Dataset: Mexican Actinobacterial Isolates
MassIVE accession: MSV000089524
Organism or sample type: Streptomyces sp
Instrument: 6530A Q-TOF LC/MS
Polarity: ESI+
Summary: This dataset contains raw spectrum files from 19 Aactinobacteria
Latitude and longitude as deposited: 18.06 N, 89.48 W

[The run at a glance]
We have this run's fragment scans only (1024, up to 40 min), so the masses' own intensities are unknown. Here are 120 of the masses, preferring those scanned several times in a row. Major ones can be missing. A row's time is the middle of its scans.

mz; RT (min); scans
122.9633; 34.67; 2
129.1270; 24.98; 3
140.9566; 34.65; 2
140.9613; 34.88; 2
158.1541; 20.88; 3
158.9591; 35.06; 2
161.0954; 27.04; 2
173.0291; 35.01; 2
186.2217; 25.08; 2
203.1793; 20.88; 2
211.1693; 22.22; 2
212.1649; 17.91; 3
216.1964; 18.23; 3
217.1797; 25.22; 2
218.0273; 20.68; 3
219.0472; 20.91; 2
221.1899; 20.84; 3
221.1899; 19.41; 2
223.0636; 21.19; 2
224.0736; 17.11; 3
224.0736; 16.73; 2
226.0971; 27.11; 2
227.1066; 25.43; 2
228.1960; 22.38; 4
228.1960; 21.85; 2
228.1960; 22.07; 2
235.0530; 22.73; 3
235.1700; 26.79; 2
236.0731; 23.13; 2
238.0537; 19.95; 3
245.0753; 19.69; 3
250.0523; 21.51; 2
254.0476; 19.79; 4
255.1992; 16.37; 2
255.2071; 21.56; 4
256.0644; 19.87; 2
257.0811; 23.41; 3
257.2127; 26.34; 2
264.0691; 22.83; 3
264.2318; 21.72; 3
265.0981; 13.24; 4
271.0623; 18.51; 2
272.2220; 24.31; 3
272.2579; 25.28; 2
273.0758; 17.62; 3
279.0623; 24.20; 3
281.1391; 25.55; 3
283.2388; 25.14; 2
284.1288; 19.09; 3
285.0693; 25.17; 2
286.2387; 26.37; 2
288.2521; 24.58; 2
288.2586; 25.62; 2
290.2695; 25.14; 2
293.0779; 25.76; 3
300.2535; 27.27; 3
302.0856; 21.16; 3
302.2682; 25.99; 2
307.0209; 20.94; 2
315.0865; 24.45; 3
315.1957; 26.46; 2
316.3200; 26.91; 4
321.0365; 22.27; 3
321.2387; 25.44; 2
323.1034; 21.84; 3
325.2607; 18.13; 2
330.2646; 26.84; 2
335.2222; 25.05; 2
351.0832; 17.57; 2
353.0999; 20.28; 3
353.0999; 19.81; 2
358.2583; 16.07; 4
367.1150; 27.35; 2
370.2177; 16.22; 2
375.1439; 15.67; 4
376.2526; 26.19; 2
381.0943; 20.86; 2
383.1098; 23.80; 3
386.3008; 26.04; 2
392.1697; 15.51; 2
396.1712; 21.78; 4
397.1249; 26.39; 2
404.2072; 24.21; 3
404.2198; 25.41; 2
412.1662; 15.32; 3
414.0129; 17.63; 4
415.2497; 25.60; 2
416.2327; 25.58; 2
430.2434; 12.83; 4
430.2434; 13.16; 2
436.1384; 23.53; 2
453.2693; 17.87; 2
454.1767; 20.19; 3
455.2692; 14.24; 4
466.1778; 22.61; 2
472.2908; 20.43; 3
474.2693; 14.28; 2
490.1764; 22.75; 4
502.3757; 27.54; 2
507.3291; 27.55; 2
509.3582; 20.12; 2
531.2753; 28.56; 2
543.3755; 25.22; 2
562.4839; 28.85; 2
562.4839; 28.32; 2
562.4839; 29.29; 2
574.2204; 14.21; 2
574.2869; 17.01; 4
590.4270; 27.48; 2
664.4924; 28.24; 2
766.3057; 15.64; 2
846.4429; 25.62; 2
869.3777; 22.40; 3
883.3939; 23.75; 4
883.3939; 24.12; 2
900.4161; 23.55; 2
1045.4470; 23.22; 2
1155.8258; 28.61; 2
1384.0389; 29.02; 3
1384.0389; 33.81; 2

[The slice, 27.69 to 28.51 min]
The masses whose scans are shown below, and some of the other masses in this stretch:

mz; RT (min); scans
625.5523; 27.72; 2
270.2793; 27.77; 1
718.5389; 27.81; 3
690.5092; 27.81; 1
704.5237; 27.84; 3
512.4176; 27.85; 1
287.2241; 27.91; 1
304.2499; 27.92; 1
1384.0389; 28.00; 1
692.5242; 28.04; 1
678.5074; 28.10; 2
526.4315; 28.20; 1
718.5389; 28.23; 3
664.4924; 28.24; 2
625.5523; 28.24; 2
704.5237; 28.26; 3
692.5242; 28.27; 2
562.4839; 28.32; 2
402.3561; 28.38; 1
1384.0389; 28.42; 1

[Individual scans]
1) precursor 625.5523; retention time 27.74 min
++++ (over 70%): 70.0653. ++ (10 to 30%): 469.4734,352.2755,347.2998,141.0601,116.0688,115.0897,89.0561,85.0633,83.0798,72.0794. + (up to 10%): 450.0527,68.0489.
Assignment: Tentative composition C37H73N2O5+. Estimated probability 0.64. Class: Carboxylic acids and derivatives.
Assigned peaks:
m/z 68.0489 C4H6N+
m/z 70.0653 C4H8N+
m/z 72.0794 C4H10N+
m/z 85.0633 C5H9O+
m/z 116.0688 C5H10NO2+
Chance of each structure for C37H72N2O5 [M+H]+:
0.09 5-amino-2-(9-decanoyloxydocosanoylamino)pentanoic acid, CCCCCCCCCCCCCC(CCCCCCCC(=O)NC(CCCN)C(=O)O)OC(=O)CCCCCCCCC
0.06 5-amino-2-(9-undecanoyloxyhenicosanoylamino)pentanoic acid, CCCCCCCCCCCCC(CCCCCCCC(=O)NC(CCCN)C(=O)O)OC(=O)CCCCCCCCCC
0.05 5-amino-2-(9-dodecanoyloxyicosanoylamino)pentanoic acid, CCCCCCCCCCCC(=O)OC(CCCCCCCCCCC)CCCCCCCC(=O)NC(CCCN)C(=O)O
0.04 CCCCCCCCCCCCCCCC(=O)OC(CCCCCCCCCCCCC)CC(=O)NC(CCCN)C(=O)O
0.04 5-amino-2-(9-tridecanoyloxynonadecanoylamino)pentanoic acid, CCCCCCCCCCCCC(=O)OC(CCCCCCCCCC)CCCCCCCC(=O)NC(CCCN)C(=O)O
0.72 not listed

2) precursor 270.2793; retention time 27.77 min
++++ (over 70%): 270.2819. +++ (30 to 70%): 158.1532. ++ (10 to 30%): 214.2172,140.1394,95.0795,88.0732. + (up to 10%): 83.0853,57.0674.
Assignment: Tentative composition C17H36NO+. Estimated probability 0.84.
Assigned peaks:
m/z 83.0853 C6H11+
m/z 158.1532 C9H20NO+
m/z 214.2172 C13H28NO+ (C4H8 lost)
m/z 270.2819 precursor
Chance of each structure for C17H35NO [M+H]+:
0.20 N-octylnonanamide, CCCCCCCCNC(=O)CCCCCCCC
0.80 not listed

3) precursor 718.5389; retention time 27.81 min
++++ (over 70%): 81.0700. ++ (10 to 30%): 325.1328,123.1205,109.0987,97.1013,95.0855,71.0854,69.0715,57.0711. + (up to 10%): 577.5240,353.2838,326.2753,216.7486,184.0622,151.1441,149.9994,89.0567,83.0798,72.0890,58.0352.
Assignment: Ion formula C39H77NO8P+; adduct and structure open. Estimated probability 0.99. Class: Glycerophospholipids.
Assigned peaks:
m/z 57.0711 C4H9+
m/z 69.0715 C5H9+
m/z 71.0854 C5H11+
m/z 81.0700 C6H9+
m/z 95.0855 C7H11+
m/z 97.1013 C7H13+
m/z 184.0622 C8H10NO4+
m/z 577.5240 C37H69O4+

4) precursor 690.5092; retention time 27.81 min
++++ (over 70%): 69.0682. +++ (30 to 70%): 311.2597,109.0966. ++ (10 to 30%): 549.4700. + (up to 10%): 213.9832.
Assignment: Tentative composition C37H73NO8P+. Estimated probability 0.56.
Assigned peaks:
m/z 69.0682 C5H9+
m/z 311.2597 C19H35O3+

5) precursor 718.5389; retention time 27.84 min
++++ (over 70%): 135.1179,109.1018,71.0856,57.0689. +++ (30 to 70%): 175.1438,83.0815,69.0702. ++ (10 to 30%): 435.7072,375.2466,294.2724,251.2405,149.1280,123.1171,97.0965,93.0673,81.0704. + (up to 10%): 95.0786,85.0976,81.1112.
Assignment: Ion formula C39H77NO8P+; adduct and structure open. Estimated probability 0.99. Class: Glycerophospholipids.
Assigned peaks:
m/z 57.0689 C4H9+
m/z 69.0702 C5H9+
m/z 71.0856 C5H11+
m/z 81.0704 C6H9+
m/z 109.1018 C8H13+
m/z 123.1171 C9H15+
m/z 135.1179 C10H15+

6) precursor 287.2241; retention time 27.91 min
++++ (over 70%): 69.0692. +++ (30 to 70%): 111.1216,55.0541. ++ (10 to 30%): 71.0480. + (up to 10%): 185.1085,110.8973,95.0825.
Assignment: [M+H]+ of C16H30O4, probably 2,2,4-Trimethyl-1,3-pentadienol diisobutyrate, CC(C)C(=O)OCC(C)(C)C(OC(=O)C(C)C)C(C)C. Estimated probability 0.84. Class: Carboxylic acids and derivatives.
Assigned peaks:
m/z 55.0541 C4H7+
m/z 69.0692 C5H9+
m/z 71.0480 C4H7O+ (piece *C(=O)C(C)C)
Chance of each structure for C16H30O4 [M+H]+:
0.84 2,2,4-Trimethyl-1,3-pentadienol diisobutyrate, CC(C)C(=O)OCC(C)(C)C(OC(=O)C(C)C)C(C)C
0.16 not listed

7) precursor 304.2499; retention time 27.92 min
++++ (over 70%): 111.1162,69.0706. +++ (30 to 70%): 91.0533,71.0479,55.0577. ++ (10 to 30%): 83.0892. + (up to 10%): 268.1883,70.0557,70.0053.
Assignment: [M+NH4]+ of C16H30O4, probably 2,2,4-Trimethyl-1,3-pentadienol diisobutyrate, CC(C)C(=O)OCC(C)(C)C(OC(=O)C(C)C)C(C)C. Estimated probability 0.74. Class: Carboxylic acids and derivatives.
Assigned peaks:
m/z 69.0706 C5H9+
m/z 71.0479 C4H7O+ (piece *C(=O)C(C)C)
m/z 91.0533 C7H7+
m/z 111.1162 C8H15+
Chance of each structure for C16H30O4 [M+NH4]+:
0.74 2,2,4-Trimethyl-1,3-pentadienol diisobutyrate, CC(C)C(=O)OCC(C)(C)C(OC(=O)C(C)C)C(C)C
0.04 2,4,4-trimethylpentane-1,3-diyl bis(2-methylpropanoate), CC(C)C(=O)OCC(C)C(OC(=O)C(C)C)C(C)(C)C
0.22 not listed

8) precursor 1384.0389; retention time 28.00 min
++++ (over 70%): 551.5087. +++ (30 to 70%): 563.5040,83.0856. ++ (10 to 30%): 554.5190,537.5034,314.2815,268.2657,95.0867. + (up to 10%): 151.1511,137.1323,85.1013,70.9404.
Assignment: Ion formula C74H149N2O16P2+; adduct and structure open. Another ion of the same compound would help confirm this. Some main peaks are unassigned, so the spectrum may be mixed.

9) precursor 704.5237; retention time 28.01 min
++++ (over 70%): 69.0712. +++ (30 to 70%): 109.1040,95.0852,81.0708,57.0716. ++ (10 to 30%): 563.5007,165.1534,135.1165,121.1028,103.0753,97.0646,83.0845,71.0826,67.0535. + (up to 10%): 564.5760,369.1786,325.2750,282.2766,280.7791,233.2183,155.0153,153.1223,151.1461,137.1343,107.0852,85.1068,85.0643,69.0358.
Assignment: Ion formula C38H75NO8P+; adduct and structure open. Estimated probability 1.00. Class: Glycerophospholipids.
Assigned peaks:
m/z 57.0716 C4H9+
m/z 67.0535 C5H7+
m/z 69.0712 C5H9+
m/z 81.0708 C6H9+
m/z 83.0845 C6H11+
m/z 85.0643 C5H9O+
m/z 95.0852 C7H11+
m/z 97.0646 C6H9O+
m/z 103.0753 C5H11O2+
m/z 107.0852 C8H11+
m/z 121.1028 C9H13+
m/z 135.1165 C10H15+
m/z 151.1461 C11H19+
m/z 282.2766 C18H36NO+
m/z 325.2750 C20H37O3+
m/z 563.5007 C36H67O4+

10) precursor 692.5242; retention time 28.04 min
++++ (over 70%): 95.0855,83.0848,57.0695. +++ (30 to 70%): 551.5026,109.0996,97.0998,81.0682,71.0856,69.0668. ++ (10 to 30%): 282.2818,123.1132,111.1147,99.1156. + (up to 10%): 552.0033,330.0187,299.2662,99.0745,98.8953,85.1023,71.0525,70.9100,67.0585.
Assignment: phosphatidylethanolamine; PE 32:0; C37H74NO8P; [M+H]+.
Assigned peaks:
m/z 57.0695 C4H9+
m/z 71.0856 C5H11+
m/z 81.0682 C6H9+
m/z 83.0848 C6H11+
m/z 85.1023 C6H13+
m/z 95.0855 C7H11+
m/z 97.0998 C7H13+
m/z 99.1156 C7H15+
m/z 109.0996 C8H13+
m/z 282.2818 C18H36NO+
m/z 551.5026 C35H67O4+

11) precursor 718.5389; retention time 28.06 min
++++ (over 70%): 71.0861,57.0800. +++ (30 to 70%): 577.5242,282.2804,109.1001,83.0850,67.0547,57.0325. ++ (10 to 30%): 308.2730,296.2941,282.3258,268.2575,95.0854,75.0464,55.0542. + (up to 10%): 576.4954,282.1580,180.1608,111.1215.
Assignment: [M+H]+ of PE 34:1, C39H76NO8P (rule-based lipid annotation).
Assigned peaks:
m/z 55.0542 C4H7+
m/z 57.0325 C3H5O+
m/z 67.0547 C5H7+
m/z 71.0861 C5H11+
m/z 83.0850 C6H11+
m/z 95.0854 C7H11+
m/z 109.1001 C8H13+
m/z 282.2804 C18H36NO+
m/z 296.2941 C19H38NO+
m/z 577.5242 C37H69O4+

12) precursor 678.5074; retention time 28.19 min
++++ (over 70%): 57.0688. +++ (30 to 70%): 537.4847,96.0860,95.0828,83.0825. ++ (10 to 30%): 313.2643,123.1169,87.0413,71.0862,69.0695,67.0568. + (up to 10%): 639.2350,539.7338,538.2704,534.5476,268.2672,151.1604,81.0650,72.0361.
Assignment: Fragments are those of a phosphatidylethanolamine. Mass fits PE 31:0, C36H72NO8P, as [M+H]+.
Assigned peaks:
m/z 57.0688 C4H9+
m/z 69.0695 C5H9+
m/z 71.0862 C5H11+
m/z 123.1169 C9H15+
m/z 537.4847 C34H65O4+

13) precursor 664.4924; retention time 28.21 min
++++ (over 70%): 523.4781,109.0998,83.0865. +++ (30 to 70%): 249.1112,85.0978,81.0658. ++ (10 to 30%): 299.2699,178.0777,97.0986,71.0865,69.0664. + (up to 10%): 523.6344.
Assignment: Fragments are those of a phosphatidylethanolamine. Mass fits PE 30:0, C35H70NO8P, as [M+H]+.
Assigned peaks:
m/z 71.0865 C5H11+
m/z 83.0865 C6H11+
m/z 109.0998 C8H13+
m/z 249.1112 C14H17O4+
m/z 299.2699 C22H35+

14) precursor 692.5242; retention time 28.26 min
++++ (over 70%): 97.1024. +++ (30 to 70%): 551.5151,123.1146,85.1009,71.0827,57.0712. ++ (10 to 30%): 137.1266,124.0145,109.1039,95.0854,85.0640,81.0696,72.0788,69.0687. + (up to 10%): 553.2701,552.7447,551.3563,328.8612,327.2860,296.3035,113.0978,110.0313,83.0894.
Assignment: Ion formula C37H75NO8P+; adduct and structure open. Estimated probability 0.97. Class: Glycerophospholipids.
Assigned peaks:
m/z 57.0712 C4H9+
m/z 69.0687 C5H9+
m/z 72.0788 C4H10N+
m/z 81.0696 C6H9+
m/z 85.0640 C5H9O+
m/z 85.1009 C6H13+
m/z 95.0854 C7H11+
m/z 97.1024 C7H13+
m/z 113.0978 C7H13O+
m/z 124.0145 C2H7NO3P+
m/z 327.2860 C20H39O3+

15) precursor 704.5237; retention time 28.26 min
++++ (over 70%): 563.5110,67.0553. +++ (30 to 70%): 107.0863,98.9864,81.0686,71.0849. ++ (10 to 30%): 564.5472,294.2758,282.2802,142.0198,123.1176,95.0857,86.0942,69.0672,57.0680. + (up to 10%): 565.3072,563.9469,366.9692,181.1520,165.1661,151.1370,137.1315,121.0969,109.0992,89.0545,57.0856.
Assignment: Lipid PE 33:1 (C38H74NO8P, [M+H]+); chains and positions are not fixed. Estimated probability 0.91.
Assigned peaks:
m/z 57.0680 C4H9+
m/z 67.0553 C5H7+
m/z 71.0849 C5H11+
m/z 81.0686 C6H9+
m/z 95.0857 C7H11+
m/z 107.0863 C8H11+
m/z 109.0992 C8H13+
m/z 123.1176 C9H15+
m/z 282.2802 C18H36NO+
m/z 294.2758 C19H36NO+
m/z 563.5110 C33H72O4P+

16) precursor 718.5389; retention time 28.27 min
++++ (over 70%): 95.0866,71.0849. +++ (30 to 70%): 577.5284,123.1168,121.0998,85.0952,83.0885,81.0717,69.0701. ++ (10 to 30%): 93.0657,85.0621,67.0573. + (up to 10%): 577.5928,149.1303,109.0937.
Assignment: Ion formula C39H77NO8P+; adduct and structure open. Estimated probability 1.00. Class: Glycerophospholipids.
Assigned peaks:
m/z 69.0701 C5H9+
m/z 71.0849 C5H11+
m/z 95.0866 C7H11+
m/z 121.0998 C9H13+
m/z 123.1168 C9H15+
m/z 149.1303 C11H17+
m/z 577.5284 C34H74O4P+

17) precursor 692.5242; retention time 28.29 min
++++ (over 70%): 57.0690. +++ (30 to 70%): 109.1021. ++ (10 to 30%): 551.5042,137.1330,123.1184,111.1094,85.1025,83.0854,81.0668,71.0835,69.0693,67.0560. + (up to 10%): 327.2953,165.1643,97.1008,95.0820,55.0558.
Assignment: Ion formula C37H75NO8P+; adduct and structure open. Estimated probability 1.00. Class: Glycerophospholipids.
Assigned peaks:
m/z 55.0558 C4H7+
m/z 57.0690 C4H9+
m/z 67.0560 C5H7+
m/z 69.0693 C5H9+
m/z 71.0835 C5H11+
m/z 83.0854 C6H11+
m/z 85.1025 C6H13+
m/z 97.1008 C7H13+
m/z 109.1021 C8H13+
m/z 123.1184 C9H15+
m/z 137.1330 C10H17+
m/z 165.1643 C12H21+
m/z 551.5042 C35H67O4+

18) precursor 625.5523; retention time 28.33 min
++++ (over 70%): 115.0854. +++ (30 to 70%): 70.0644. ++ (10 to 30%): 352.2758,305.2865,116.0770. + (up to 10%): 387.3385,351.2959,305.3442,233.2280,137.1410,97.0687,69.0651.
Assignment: Tentative composition C37H73N2O5+. Estimated probability 0.73. Class: Carboxylic acids and derivatives.
Assigned peaks:
m/z 70.0644 C4H8N+
m/z 115.0854 C5H11N2O+
m/z 233.2280 C17H29+
m/z 305.2865 C21H37O+
m/z 351.2959 C21H39N2O2+
Chance of each structure for C37H72N2O5 [M+H]+:
0.12 CCCCCCCCCCCCCCCC(=O)OC(CCCCCCCCCCCCC)CC(=O)NC(CCCN)C(=O)O
0.06 Ornithine-containing lipid, CC(C)CCCCCCCCCCCC(=O)OC(CCCCCCCCCCCC(C)C)CC(=O)NC(CCCN)C(=O)O
0.05 5-amino-2-(7-docosanoyloxydecanoylamino)pentanoic acid, CCCCCCCCCCCCCCCCCCCCCC(=O)OC(CCC)CCCCCC(=O)NC(CCCN)C(=O)O
0.05 5-amino-2-(9-decanoyloxydocosanoylamino)pentanoic acid, CCCCCCCCCCCCCC(CCCCCCCC(=O)NC(CCCN)C(=O)O)OC(=O)CCCCCCCCC
0.05 5-amino-2-(9-undecanoyloxyhenicosanoylamino)pentanoic acid, CCCCCCCCCCCCC(CCCCCCCC(=O)NC(CCCN)C(=O)O)OC(=O)CCCCCCCCCC
0.67 not listed

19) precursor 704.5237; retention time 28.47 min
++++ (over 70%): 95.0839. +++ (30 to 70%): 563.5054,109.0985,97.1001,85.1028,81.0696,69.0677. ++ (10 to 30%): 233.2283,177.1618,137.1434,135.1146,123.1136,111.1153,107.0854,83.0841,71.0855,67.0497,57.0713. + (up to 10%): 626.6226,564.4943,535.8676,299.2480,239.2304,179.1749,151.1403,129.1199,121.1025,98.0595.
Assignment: Fragments are those of a phosphatidylethanolamine. Mass fits PE 33:1, C38H74NO8P, as [M+H]+.
Assigned peaks:
m/z 57.0713 C4H9+
m/z 71.0855 C5H11+
m/z 81.0696 C6H9+
m/z 83.0841 C6H11+
m/z 85.1028 C6H13+
m/z 95.0839 C7H11+
m/z 97.1001 C7H13+
m/z 98.0595 C5H8NO+
m/z 107.0854 C8H11+
m/z 111.1153 C8H15+
m/z 121.1025 C9H13+
m/z 177.1618 C13H21+
m/z 233.2283 C17H29+
m/z 563.5054 C36H67O4+

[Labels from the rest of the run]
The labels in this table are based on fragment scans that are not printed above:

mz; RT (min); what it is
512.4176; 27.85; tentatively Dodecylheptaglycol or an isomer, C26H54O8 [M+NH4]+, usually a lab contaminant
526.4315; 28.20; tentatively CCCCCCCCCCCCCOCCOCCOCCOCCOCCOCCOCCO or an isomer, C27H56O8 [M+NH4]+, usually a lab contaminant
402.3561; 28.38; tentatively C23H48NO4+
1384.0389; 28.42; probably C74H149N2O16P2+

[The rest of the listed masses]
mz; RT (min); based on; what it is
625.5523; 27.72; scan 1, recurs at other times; tentatively C37H73N2O5+ (perhaps background, or a peak's tail)
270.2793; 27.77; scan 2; tentatively C17H36NO+
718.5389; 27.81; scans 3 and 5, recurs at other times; C39H77NO8P+ (perhaps background, or a peak's tail)
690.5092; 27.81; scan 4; tentatively C37H73NO8P+
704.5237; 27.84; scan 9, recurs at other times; C38H75NO8P+ (perhaps background, or a peak's tail)
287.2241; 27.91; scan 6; likely 2,2,4-Trimethyl-1,3-pentadienol diisobutyrate, C16H30O4 [M+H]+, usually a lab contaminant
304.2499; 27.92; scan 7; likely 2,2,4-Trimethyl-1,3-pentadienol diisobutyrate, C16H30O4 [M+NH4]+, usually a lab contaminant
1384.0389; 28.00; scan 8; probably C74H149N2O16P2+ (the spectrum may be mixed)
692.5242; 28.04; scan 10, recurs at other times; PE 32:0, C37H74NO8P [M+H]+ (perhaps background, or a peak's tail)
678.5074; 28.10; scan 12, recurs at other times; PE 31:0, C36H72NO8P [M+H]+ (perhaps background, or a peak's tail)
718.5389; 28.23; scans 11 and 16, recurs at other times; PE 34:1, C39H76NO8P [M+H]+ (perhaps background, or a peak's tail)
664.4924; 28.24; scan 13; PE 30:0, C35H70NO8P [M+H]+
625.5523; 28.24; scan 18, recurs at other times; tentatively C37H73N2O5+ (perhaps background, or a peak's tail)
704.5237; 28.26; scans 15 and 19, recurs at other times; PE 33:1, C38H74NO8P [M+H]+ (perhaps background, or a peak's tail)
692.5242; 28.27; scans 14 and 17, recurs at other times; C37H75NO8P+ (perhaps background, or a peak's tail)
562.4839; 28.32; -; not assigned